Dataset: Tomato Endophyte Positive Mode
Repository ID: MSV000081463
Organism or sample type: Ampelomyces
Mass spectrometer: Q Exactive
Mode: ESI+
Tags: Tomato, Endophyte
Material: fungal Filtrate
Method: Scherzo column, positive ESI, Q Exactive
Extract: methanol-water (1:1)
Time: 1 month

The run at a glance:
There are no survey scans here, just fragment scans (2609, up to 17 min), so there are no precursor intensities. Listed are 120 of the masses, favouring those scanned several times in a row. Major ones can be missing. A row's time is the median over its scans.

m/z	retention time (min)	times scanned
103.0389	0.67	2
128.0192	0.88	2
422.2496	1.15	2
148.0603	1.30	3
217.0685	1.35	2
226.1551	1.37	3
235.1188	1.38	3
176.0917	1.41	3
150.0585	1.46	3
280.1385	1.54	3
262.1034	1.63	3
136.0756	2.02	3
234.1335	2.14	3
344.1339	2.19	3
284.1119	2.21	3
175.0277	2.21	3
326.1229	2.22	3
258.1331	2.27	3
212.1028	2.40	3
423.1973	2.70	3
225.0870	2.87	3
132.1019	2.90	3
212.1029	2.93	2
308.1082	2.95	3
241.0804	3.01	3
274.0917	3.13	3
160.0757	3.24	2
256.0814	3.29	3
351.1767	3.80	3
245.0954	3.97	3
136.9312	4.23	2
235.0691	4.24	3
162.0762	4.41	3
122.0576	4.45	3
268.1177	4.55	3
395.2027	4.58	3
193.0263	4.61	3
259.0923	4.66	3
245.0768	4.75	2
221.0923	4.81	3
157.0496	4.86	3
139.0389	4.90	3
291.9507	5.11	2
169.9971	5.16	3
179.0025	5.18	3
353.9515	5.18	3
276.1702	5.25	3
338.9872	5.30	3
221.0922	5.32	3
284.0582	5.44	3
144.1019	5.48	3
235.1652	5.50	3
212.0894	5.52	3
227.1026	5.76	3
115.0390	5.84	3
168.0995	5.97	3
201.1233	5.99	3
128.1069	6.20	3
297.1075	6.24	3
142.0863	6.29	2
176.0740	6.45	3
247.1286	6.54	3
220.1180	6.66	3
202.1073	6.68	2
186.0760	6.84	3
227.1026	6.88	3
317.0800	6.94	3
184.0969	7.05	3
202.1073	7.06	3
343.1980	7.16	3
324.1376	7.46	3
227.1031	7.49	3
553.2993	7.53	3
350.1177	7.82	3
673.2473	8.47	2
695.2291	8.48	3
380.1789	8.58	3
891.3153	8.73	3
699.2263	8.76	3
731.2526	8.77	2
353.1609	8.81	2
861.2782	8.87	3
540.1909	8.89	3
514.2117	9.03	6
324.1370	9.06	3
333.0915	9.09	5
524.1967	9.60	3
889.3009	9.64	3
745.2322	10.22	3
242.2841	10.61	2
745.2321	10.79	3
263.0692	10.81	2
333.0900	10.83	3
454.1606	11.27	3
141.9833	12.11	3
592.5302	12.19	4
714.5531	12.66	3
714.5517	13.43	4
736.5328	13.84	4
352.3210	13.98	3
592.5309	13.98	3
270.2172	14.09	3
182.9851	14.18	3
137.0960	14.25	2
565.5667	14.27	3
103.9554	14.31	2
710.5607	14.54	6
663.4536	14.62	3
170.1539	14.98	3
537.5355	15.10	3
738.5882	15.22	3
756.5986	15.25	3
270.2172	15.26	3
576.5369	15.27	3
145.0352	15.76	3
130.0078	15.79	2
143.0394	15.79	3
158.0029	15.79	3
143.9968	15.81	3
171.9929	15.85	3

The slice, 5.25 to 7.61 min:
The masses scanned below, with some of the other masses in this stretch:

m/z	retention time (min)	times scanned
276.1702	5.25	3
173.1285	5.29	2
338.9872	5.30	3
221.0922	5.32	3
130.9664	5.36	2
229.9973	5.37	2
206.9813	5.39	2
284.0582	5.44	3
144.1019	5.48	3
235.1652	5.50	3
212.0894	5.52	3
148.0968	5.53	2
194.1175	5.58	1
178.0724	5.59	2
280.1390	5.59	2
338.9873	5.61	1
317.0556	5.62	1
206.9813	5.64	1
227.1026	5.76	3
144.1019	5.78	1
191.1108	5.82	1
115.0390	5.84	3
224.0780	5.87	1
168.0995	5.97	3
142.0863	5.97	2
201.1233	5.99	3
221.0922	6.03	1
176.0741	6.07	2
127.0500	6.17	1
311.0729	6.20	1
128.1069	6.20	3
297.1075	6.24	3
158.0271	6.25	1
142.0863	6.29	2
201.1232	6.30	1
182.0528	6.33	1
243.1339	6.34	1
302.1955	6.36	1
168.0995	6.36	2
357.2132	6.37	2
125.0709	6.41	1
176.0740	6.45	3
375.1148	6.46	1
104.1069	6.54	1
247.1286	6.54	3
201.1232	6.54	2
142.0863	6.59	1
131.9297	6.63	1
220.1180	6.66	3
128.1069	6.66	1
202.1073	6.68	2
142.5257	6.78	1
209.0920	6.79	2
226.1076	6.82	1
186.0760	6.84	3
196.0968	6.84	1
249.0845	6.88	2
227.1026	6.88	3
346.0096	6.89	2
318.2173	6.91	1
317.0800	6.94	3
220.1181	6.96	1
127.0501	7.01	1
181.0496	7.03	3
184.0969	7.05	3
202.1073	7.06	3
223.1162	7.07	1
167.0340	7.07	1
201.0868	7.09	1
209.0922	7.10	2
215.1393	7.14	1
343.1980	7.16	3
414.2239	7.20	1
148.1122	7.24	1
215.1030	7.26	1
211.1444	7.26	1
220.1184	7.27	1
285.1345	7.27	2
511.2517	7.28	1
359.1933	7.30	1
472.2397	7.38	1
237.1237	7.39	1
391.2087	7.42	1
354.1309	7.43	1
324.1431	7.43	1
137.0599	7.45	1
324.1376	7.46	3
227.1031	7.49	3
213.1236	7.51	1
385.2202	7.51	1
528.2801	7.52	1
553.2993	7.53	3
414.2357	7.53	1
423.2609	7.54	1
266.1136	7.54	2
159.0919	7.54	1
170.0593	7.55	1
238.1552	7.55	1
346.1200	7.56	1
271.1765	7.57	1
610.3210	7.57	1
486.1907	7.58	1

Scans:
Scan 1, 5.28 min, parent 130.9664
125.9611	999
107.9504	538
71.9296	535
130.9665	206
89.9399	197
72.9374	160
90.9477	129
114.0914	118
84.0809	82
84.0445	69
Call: Likely inorganic or metal-containing ion.

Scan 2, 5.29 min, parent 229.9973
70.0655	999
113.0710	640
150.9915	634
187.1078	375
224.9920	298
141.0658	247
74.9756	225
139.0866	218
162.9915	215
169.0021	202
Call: Not annotated.

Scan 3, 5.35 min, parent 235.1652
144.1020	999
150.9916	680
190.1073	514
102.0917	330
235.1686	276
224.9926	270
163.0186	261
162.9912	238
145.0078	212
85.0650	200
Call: Losses from the precursor: C2H7N to 190.1073, C3H9NO2 to 144.1020. Low-mass fragments fit 144.1020 C7H14NO2+, 102.0917 C5H12NO+, 85.0650 C5H9O+.

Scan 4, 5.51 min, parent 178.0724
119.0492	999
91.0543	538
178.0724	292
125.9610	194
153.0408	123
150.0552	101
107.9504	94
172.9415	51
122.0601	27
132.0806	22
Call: Ion formula C7H8N5O+; adduct and structure open. Possibly formed in the source.

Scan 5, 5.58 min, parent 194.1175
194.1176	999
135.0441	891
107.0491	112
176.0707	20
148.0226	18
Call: Ion formula C11H16NO2+; adduct and structure open.
Annotated peaks:
- 107.0491 C7H7O+ (C4H9NO lost)
- 135.0441 C8H7O2+ (C3H9N lost)
- 194.1176 C11H16NO2+ precursor

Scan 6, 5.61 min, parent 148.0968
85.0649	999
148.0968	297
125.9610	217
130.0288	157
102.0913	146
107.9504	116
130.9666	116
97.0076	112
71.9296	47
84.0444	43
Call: Ion formula C6H14NO3+; adduct and structure open.
Annotated peaks:
- 84.0444 C4H6NO+
- 85.0649 C5H9O+ (CH5NO2 lost)
- 102.0913 C5H12NO+ (CH2O2 lost)
- 148.0968 C6H14NO3+ precursor

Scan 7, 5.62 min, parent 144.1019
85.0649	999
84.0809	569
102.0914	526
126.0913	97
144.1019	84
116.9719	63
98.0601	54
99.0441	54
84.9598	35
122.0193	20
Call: Ion formula C7H14NO2+; adduct and structure open.
Annotated peaks:
- 84.0809 C5H10N+ (C2H4O2 lost)
- 85.0649 C5H9O+ (C2H5NO lost)
- 98.0601 C5H8NO+ (C2H6O lost)
- 99.0441 C5H7O2+ (C2H7N lost)
- 102.0914 C5H12NO+ (C2H2O lost)
- 126.0913 C7H12NO+ (H2O lost)
- 144.1019 C7H14NO2+ precursor

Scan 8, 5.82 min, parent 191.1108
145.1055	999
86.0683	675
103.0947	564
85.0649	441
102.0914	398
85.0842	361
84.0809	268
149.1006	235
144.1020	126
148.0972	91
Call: Ion formula C8H16NO4+; adduct and structure open. What was isolated is the M+1 isotope of that ion.

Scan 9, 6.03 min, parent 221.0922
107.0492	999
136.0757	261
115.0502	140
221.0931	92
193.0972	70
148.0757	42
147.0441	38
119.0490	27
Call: Likely O=C1CNC(=O)C(Cc2ccc(O)cc2)N1 or a close isomer (C11H12N2O3, [M+H]+). Class: Carboxylic acids and derivatives.
Annotated peaks:
- 107.0492 C7H7O+
- 115.0502 C4H7N2O2+
- 136.0757 C8H10NO+ (C3H3NO2 lost)
- 148.0757 C9H10NO+ (C2H3NO2 lost)
- 193.0972 C10H13N2O2+ (CO lost)
- 221.0931 C11H13N2O3+ precursor

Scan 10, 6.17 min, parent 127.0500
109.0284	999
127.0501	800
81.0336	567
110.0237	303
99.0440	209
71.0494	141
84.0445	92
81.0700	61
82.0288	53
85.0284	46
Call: Ion formula C5H7N2O2+; adduct and structure open.

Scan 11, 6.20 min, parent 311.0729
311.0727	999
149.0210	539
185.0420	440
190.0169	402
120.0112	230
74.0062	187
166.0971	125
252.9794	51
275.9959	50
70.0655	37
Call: Losses from the precursor: C6H10O5 to 149.0210. Low-mass fragments fit 70.0655 C4H8N+.

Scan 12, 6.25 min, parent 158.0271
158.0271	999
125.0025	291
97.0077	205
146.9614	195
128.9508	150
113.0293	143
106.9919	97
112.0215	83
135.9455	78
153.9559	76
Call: Ion formula probably C6H8NO2S+.

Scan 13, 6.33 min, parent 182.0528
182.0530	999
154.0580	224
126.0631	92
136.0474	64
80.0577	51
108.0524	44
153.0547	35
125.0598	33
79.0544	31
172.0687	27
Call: Ion formula C9H9O4+; adduct and structure open. What was isolated is the M+1 isotope of that ion.

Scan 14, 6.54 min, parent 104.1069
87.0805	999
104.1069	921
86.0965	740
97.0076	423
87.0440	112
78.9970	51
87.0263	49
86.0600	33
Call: Ion formula C5H14NO+; adduct and structure open. Possibly formed in the source.
Annotated peaks:
- 86.0965 C5H12N+ (H2O lost)
- 87.0805 C5H11O+ (NH3 lost)
- 104.1069 C5H14NO+ precursor

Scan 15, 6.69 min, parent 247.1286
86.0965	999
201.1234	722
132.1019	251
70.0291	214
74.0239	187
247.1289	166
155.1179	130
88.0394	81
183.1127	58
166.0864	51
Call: Ion C10H19N2O5+, likely [M+H]+ of C10H18N2O5; structure open.
Possible structures for C10H18N2O5 [M+H]+ (probability):
- beta-Aspartylleucine, CC(C)CC(NC(=O)CC(N)C(=O)O)C(=O)O: 0.43
- Asp-Ile, CCC(C)C(NC(=O)C(N)CC(=O)O)C(=O)O: 0.03
- not listed: 0.54
Annotated peaks:
- 70.0291 C3H4NO+
- 74.0239 C2H4NO2+
- 86.0965 C5H12N+
- 88.0394 C3H6NO2+
- 132.1019 C6H14NO2+
- 155.1179 C8H15N2O+ (C2H4O4 lost)
- 166.0864 C9H12NO2+
- 183.1127 C9H15N2O2+ (CH2O2 + H2O lost)
- 201.1234 C9H17N2O3+ (CH2O2 lost)
- 247.1289 C10H19N2O5+ precursor

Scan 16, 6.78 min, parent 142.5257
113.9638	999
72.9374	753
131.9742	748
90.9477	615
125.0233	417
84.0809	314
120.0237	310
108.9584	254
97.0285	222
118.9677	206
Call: No confident match or formula.

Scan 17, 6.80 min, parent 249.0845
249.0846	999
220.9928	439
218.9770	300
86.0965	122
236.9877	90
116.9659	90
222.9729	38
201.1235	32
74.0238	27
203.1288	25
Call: Ion formula C10H14N2NaO4+; adduct and structure open. This ion alone may not settle the call.

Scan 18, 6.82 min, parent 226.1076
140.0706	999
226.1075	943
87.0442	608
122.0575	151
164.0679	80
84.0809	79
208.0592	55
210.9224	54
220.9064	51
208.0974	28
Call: Ion C11H16NO4+, likely [M+H]+ of C11H15NO4; structure open.
Possible structures for C11H15NO4 [M+H]+ (probability):
- O=C(O)CCCN=CC1=C(O)CCCC1=O: 0.16
- 4-(2-ethyl-3-hydroxy-4-oxo-1-pyridinyl)butanoic acid, CCc1c(O)c(=O)ccn1CCCC(=O)O: 0.15
- Cc1cc(=O)c(O)c(C)n1CCCC(=O)O (in silico): 0.03
- not listed: 0.66
Annotated peaks:
- 84.0809 C5H10N+
- 87.0442 C4H7O2+
- 140.0706 C7H10NO2+ (C4H6O2 lost)
- 226.1075 C11H16NO4+ precursor

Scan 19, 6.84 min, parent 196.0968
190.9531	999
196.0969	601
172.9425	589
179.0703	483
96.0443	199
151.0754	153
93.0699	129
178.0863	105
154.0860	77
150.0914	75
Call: Ion formula C10H14NO3+; adduct and structure open.

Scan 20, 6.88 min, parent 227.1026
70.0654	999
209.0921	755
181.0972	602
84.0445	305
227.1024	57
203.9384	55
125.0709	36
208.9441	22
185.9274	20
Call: [M+H]+ of C10H14N2O4; a weak lead is Cyclo(Pro-Glu), O=C(O)CCC1NC(=O)C2CCCN2C1=O or something close to it.
Annotated peaks:
- 70.0654 C4H8N+
- 84.0445 C4H6NO+
- 181.0972 C9H13N2O2+ (CH2O2 lost)
- 209.0921 C10H13N2O3+ (H2O lost)
- 227.1024 C10H15N2O4+ precursor

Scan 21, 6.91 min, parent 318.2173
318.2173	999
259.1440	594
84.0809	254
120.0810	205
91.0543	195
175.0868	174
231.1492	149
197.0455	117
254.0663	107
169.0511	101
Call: Tentative formulas, best first: C18H28N3O2+, score 0.32. Losses from the precursor: C3H9N to 259.1440. Low-mass fragments fit 120.0810 C8H10N+, 91.0543 C7H7+, 84.0809 C5H10N+. Often a marker: 120.0810 (phenylalanine immonium), 91.0543 (benzyl or tropylium), 84.0809 (lysine or pipecolate immonium); isomers are possible.

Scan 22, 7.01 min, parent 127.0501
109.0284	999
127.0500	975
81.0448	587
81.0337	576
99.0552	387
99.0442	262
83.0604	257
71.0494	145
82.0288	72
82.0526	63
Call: Ion C5H7N2O2+, likely [M+H]+ of C5H6N2O2; structure open.

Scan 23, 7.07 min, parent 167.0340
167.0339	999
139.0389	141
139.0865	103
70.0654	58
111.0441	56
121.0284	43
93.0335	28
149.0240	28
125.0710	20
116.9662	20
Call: Losses from the precursor: H2O to 149.0240, CO to 139.0389, CH2O2 to 121.0284, C2H2O3 to 93.0335. Low-mass fragments fit 139.0389 C7H7O3+, 111.0441 C6H7O2+, 93.0335 C6H5O+.

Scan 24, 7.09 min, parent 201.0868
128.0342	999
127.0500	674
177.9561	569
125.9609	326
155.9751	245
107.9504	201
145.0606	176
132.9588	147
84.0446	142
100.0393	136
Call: Ion C8H13N2O4+, likely [M+H]+ of C8H12N2O4; structure open.
Possible structures for C8H12N2O4 [M+H]+ (probability):
- ethyl 2-amino-2-(3-methoxy-1,2-oxazol-5-yl)acetate, CCOC(=O)C(N)c1cc(OC)no1: 0.10
- not listed: 0.90
Annotated peaks:
- 84.0446 C4H6NO+
- 100.0393 C4H6NO2+
- 127.0500 C5H7N2O2+ (C3H6O2 lost)
- 128.0342 C5H6NO3+ (C3H7NO lost)
- 145.0606 C5H9N2O3+ (C3H4O lost)

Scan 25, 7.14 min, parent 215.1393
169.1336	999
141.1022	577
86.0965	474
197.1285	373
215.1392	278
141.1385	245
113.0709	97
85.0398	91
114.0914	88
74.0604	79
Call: Ion C10H19N2O3+, likely [M+H]+ of C10H18N2O3; structure open.
Possible structures for C10H18N2O3 [M+H]+ (probability):
- CC(C)CC1NC(=O)C(C(C)O)NC1=O: 0.23
- 3-butan-2-yl-6-(1-hydroxyethyl)piperazine-2,5-dione, CCC(C)C1NC(=O)C(C(C)O)NC1=O (in silico): 0.10
- CC(C)CC1NC(C(C)C(=O)O)NC1=O: 0.03
- not listed: 0.64
Annotated peaks:
- 74.0604 C3H8NO+
- 85.0398 C3H5N2O+
- 86.0965 C5H12N+
- 113.0709 C5H9N2O+
- 114.0914 C6H12NO+
- 141.1022 C7H13N2O+ (C3H6O2 lost)
- 141.1385 C8H17N2+ (C2H2O3 lost)
- 169.1336 C9H17N2O+ (CH2O2 lost)
- 197.1285 C10H17N2O2+ (H2O lost)
- 215.1392 C10H19N2O3+ precursor

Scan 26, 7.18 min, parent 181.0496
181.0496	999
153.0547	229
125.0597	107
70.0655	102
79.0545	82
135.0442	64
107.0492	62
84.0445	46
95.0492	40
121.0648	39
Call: Losses from the precursor: CO to 153.0547, CH2O2 to 135.0442, C2H2O3 to 107.0492, C3H2O3 to 95.0492. Low-mass fragments fit 153.0547 C8H9O3+, 125.0597 C7H9O2+, 121.0648 C8H9O+, 107.0492 C7H7O+, 95.0492 C6H7O+, 79.0545 C6H7+.

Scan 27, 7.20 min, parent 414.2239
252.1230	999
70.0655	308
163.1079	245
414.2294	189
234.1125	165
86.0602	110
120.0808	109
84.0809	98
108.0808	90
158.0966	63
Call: Ion formula probably C19H32N3O7+.
Annotated peaks:
- 70.0655 C4H8N+
- 84.0809 C5H10N+
- 86.0602 C4H8NO+
- 108.0808 C7H10N+
- 120.0808 C8H10N+
- 158.0966 C11H12N+
- 163.1079 C6H15N2O3+
- 234.1125 C13H16NO3+
- 252.1230 C13H18NO4+

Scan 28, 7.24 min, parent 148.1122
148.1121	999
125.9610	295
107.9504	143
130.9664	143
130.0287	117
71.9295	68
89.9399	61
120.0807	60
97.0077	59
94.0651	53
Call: Ion formula probably C10H14N+. Possibly formed in the source.

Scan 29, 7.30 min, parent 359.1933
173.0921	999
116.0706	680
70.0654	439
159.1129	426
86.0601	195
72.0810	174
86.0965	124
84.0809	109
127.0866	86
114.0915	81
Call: Tentative formulas, best first: C15H27N4O6+, score 0.09. Low-mass fragments fit 173.0921 C7H13N2O3+, 159.1129 C7H15N2O2+, 127.0866 C6H11N2O+, 116.0706 C5H10NO2+, 114.0915 C6H12NO+, 86.0965 C5H12N+, 86.0601 C4H8NO+, 84.0809 C5H10N+, 72.0810 C4H10N+, 70.0654 C4H8N+. Often a marker: 70.0654 (proline immonium); isomers are possible.

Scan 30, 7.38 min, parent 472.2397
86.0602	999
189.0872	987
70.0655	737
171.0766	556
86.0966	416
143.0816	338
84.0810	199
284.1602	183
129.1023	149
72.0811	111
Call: Ion C20H34N5O8+, likely [M+H]+ of C20H33N5O8; structure open. Class: Polypeptides. A better scan would help confirm this.
Annotated peaks:
- 70.0655 C4H8N+
- 72.0811 C4H10N+
- 84.0810 C5H10N+
- 86.0602 C4H8NO+
- 86.0966 C5H12N+
- 129.1023 C6H13N2O+
- 143.0816 C6H11N2O2+
- 171.0766 C7H11N2O3+
- 189.0872 C7H13N2O4+
- 284.1602 C13H22N3O4+

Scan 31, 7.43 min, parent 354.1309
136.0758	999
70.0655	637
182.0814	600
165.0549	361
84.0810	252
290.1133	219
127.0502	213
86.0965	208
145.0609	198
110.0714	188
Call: [M+H]+ of C15H19N3O7; a weak lead is Asp-Gly-Tyr, NC(CC(=O)O)C(=O)NCC(=O)NC(Cc1ccc(O)cc1)C(=O)O or something close to it.
Annotated peaks:
- 70.0655 C4H8N+
- 84.0810 C5H10N+
- 86.0965 C5H12N+
- 110.0714 C5H8N3+
- 127.0502 C5H7N2O2+
- 136.0758 C8H10NO+
- 145.0609 C5H9N2O3+
- 165.0549 C9H9O3+
- 182.0814 C9H12NO3+
- 290.1133 C14H16N3O4+ (CH2O2 + H2O lost)

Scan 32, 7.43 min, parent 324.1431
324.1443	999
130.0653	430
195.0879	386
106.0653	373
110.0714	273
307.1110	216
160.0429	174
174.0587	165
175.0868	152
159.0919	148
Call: Low-mass fragments fit 159.0919 C10H11N2+, 130.0653 C9H8N+, 110.0714 C5H8N3+, 106.0653 C7H8N+. Often a marker: 159.0919 (tryptophan immonium), 130.0653 (indole methylene), 110.0714 (histidine immonium); isomers are possible.

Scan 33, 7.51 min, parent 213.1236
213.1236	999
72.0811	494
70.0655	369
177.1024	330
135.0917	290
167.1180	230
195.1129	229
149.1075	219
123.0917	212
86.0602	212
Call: Ion formula C10H17N2O3+; adduct and structure open. Possibly formed in the source.
Annotated peaks:
- 70.0655 C4H8N+
- 72.0811 C4H10N+
- 86.0602 C4H8NO+
- 123.0917 C7H11N2+ (C3H6O3 lost)
- 135.0917 C8H11N2+ (C2H6O3 lost)
- 149.1075 C9H13N2+ (CH2O2 + H2O lost)
- 167.1180 C9H15N2O+ (CH2O2 lost)
- 177.1024 C10H13N2O+ (2 H2O lost)
- 195.1129 C10H15N2O2+ (H2O lost)
- 213.1236 C10H17N2O3+ precursor

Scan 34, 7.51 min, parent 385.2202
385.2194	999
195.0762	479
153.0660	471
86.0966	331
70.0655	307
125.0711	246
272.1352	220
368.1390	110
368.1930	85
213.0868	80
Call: Ion formula probably C16H29N6O5+.
Annotated peaks:
- 70.0655 C4H8N+
- 86.0966 C5H12N+
- 125.0711 C6H9N2O+
- 153.0660 C7H9N2O2+
- 195.0762 C9H11N2O3+
- 213.0868 C9H13N2O4+
- 272.1352 C10H18N5O4+
- 368.1930 C16H26N5O5+ (NH3 lost)
- 385.2194 C16H29N6O5+ precursor

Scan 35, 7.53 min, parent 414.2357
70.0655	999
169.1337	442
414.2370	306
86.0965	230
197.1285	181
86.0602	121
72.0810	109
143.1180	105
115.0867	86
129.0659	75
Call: Ion C18H32N5O6+, likely [M+H]+ of C18H31N5O6; structure open. A better scan would help confirm this.
Possible structures for C18H31N5O6 [M+H]+ (probability):
- CCC(C)C(N)C(=O)NCC(=O)N1CCCC1C(=O)NC(C)C(=O)NCC(=O)O (in silico): 0.14
- not listed: 0.86
Annotated peaks:
- 70.0655 C4H8N+
- 72.0810 C4H10N+
- 86.0602 C4H8NO+
- 86.0965 C5H12N+
- 115.0867 C5H11N2O+
- 129.0659 C5H9N2O2+
- 143.1180 C7H15N2O+
- 169.1337 C9H17N2O+
- 197.1285 C10H17N2O2+
- 414.2370 C18H32N5O6+ precursor

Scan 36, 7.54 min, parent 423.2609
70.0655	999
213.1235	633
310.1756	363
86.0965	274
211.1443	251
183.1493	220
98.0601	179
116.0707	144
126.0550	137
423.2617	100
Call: Ion C21H35N4O5+, likely [M+H]+ of C21H34N4O5; structure open.
Possible structures for C21H34N4O5 [M+H]+ (probability):
- CC(C)CC(N)C(=O)N1CCCC1C(=O)N1CCCC1C(=O)N1CCCC1C(=O)O (in silico): 0.12
- CCC(C)C(N)C(=O)N1CCCC1C(=O)N1CCCC1C(=O)N1CCCC1C(=O)O (in silico): 0.09
- not listed: 0.79
Annotated peaks:
- 70.0655 C4H8N+
- 86.0965 C5H12N+
- 98.0601 C5H8NO+
- 116.0707 C5H10NO2+
- 126.0550 C6H8NO2+
- 183.1493 C10H19N2O+
- 211.1443 C11H19N2O2+
- 213.1235 C10H17N2O3+
- 310.1756 C15H24N3O4+
- 423.2617 C21H35N4O5+ precursor

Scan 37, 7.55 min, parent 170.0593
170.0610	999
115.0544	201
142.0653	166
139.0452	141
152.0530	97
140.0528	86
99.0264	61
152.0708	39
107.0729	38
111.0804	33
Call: Ion formula C11H8NO+; adduct and structure open. A better scan would help confirm this.

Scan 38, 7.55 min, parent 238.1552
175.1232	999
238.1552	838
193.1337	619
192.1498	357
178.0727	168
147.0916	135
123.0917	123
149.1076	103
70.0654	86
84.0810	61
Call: Ion C12H20N3O2+, likely [M+H]+ of C12H19N3O2; structure open. Class: Carboxylic acids and derivatives.
Annotated peaks:
- 70.0654 C4H8N+
- 84.0810 C5H10N+
- 123.0917 C7H11N2+
- 147.0916 C9H11N2+ (C3H9NO2 lost)
- 149.1076 C9H13N2+ (C3H7NO2 lost)
- 175.1232 C11H15N2+ (CH5NO2 lost)
- 178.0727 C9H10N2O2+•
- 192.1498 C11H18N3+ (CH2O2 lost)
- 193.1337 C11H17N2O+ (CH3NO lost)
- 238.1552 C12H20N3O2+ precursor

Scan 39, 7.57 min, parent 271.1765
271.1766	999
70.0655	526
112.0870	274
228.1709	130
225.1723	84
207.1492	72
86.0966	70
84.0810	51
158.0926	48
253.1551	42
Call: Ion C12H23N4O3+, likely [M+H]+ of C12H22N4O3; structure open.
Annotated peaks:
- 70.0655 C4H8N+
- 84.0810 C5H10N+
- 86.0966 C5H12N+
- 112.0870 C5H10N3+
- 158.0926 C6H12N3O2+
- 228.1709 C11H22N3O2+ (HNCO lost)
- 271.1766 C12H23N4O3+ precursor

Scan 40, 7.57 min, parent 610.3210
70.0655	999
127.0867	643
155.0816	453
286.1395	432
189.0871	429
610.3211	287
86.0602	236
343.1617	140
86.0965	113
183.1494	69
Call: Ion C27H44N7O9+, likely [M+H]+ of C27H43N7O9; structure open.
Possible structures for C27H43N7O9 [M+H]+ (probability):
- CC(C)CC(NC(=O)C1CCCN1C(=O)CNC(=O)C1CC(O)CN1C(=O)C1CCCN1C(=O)CN)C(=O)NCC(=O)O (in silico): 0.18
- not listed: 0.82
Annotated peaks:
- 70.0655 C4H8N+
- 86.0602 C4H8NO+
- 86.0965 C5H12N+
- 127.0867 C6H11N2O+
- 155.0816 C7H11N2O2+
- 183.1494 C10H19N2O+
- 189.0871 C7H13N2O4+
- 286.1395 C12H20N3O5+
- 343.1617 C14H23N4O6+
- 610.3211 C27H44N7O9+ precursor

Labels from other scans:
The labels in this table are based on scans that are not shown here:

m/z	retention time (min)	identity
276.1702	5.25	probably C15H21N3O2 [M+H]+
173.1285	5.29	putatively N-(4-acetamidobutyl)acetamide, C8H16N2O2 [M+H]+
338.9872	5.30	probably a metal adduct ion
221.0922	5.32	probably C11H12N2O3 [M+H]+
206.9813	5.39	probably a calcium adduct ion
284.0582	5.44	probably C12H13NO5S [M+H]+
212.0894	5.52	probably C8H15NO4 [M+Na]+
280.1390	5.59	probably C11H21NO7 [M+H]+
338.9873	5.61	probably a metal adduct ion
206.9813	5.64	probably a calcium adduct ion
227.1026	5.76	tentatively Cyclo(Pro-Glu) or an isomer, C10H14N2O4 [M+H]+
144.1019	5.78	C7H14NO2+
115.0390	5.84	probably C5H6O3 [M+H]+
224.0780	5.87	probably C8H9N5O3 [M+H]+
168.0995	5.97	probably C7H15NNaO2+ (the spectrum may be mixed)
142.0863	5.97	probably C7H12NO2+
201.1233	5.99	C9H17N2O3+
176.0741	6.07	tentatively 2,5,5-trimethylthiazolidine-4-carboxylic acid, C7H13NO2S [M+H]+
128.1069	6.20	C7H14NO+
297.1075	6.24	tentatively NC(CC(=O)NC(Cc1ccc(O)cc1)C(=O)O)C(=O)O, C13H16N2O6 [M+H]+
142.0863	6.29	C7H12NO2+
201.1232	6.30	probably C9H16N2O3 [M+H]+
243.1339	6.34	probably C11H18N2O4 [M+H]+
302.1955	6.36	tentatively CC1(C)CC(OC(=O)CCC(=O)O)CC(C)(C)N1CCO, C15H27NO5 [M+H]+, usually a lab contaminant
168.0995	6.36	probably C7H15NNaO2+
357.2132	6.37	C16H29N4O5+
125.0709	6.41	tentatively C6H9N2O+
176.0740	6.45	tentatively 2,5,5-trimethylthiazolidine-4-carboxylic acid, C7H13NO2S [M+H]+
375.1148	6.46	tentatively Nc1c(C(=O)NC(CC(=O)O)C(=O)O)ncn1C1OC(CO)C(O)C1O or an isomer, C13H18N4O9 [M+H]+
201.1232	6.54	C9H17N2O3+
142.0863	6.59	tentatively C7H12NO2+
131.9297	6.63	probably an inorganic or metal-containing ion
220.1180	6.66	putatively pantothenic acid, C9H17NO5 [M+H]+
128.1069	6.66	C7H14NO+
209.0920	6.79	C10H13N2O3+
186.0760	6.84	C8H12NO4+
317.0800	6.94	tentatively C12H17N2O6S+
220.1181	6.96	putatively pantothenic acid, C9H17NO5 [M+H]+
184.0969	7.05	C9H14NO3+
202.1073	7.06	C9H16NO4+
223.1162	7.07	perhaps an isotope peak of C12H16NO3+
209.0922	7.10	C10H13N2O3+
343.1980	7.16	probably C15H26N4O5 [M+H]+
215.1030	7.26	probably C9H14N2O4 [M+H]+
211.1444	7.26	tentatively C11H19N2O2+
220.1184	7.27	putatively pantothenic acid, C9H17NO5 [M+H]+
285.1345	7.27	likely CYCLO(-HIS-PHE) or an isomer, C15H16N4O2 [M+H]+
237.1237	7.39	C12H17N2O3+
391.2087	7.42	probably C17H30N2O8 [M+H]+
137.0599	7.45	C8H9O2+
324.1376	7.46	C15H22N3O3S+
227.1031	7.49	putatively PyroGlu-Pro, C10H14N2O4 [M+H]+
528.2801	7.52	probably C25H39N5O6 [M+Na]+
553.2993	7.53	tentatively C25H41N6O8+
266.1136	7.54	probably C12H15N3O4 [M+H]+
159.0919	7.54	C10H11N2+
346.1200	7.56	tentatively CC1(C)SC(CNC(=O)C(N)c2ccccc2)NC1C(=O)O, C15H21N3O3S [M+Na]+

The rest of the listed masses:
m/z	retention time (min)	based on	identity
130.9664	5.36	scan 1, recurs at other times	probably an inorganic or metal-containing ion (perhaps background, or a peak's tail)
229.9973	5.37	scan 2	unlabelled
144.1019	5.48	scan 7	C7H14NO2+
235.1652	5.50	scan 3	unlabelled
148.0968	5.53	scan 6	C6H14NO3+
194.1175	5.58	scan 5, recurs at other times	C11H16NO2+ (perhaps background, or a peak's tail)
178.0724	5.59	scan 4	probably C7H8N5O+
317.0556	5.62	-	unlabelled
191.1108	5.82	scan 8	perhaps an isotope peak of C8H16NO4+
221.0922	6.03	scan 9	likely O=C1CNC(=O)C(Cc2ccc(O)cc2)N1 or an isomer, C11H12N2O3 [M+H]+
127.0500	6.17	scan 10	probably C5H7N2O2+
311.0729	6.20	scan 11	unlabelled
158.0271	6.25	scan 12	tentatively C6H8NO2S+
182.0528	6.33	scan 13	perhaps an isotope peak of C9H9O4+
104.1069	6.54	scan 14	C5H14NO+
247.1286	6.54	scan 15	probably C10H18N2O5 [M+H]+
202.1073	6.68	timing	probably [M+H-H2O]+ of the molecule that gives 220.1180 (putatively pantothenic acid)
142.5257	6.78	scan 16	unlabelled
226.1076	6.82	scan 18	probably C11H15NO4 [M+H]+
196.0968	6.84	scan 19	probably C10H14NO3+
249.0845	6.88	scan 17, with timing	probably [M+Na]+ of the molecule that gives 227.1026 (tentatively Cyclo(Pro-Glu) or an isomer)
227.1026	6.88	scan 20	tentatively Cyclo(Pro-Glu) or an isomer, C10H14N2O4 [M+H]+
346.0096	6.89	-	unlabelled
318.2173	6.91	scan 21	unlabelled
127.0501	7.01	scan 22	probably C5H6N2O2 [M+H]+
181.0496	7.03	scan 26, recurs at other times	unlabelled (perhaps background, or a peak's tail)
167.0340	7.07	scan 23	unlabelled
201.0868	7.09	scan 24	probably C8H12N2O4 [M+H]+
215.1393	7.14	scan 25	probably C10H18N2O3 [M+H]+
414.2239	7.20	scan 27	tentatively C19H32N3O7+
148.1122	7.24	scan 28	tentatively C10H14N+
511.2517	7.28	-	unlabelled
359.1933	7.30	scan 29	unlabelled
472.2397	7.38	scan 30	probably C20H33N5O8 [M+H]+
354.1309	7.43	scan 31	tentatively Asp-Gly-Tyr or an isomer, C15H19N3O7 [M+H]+
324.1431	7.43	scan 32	unlabelled
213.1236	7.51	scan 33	C10H17N2O3+
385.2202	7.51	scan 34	tentatively C16H29N6O5+
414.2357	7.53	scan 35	probably C18H31N5O6 [M+H]+
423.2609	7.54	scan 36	probably C21H34N4O5 [M+H]+
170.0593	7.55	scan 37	probably C11H8NO+
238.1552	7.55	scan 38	probably C12H19N3O2 [M+H]+
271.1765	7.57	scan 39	probably C12H22N4O3 [M+H]+
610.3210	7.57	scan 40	probably C27H43N7O9 [M+H]+
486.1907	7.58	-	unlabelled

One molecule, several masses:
- At 6.66 min, 2 masses probably come from one molecule, putatively pantothenic acid (C9H17NO5): 220.1180 [M+H]+ and 202.1073 [M+H-H2O]+.
- At 6.88 min, 2 masses probably come from one molecule, tentatively Cyclo(Pro-Glu) or an isomer (C10H14N2O4): 227.1026 [M+H]+ and 249.0845 [M+Na]+.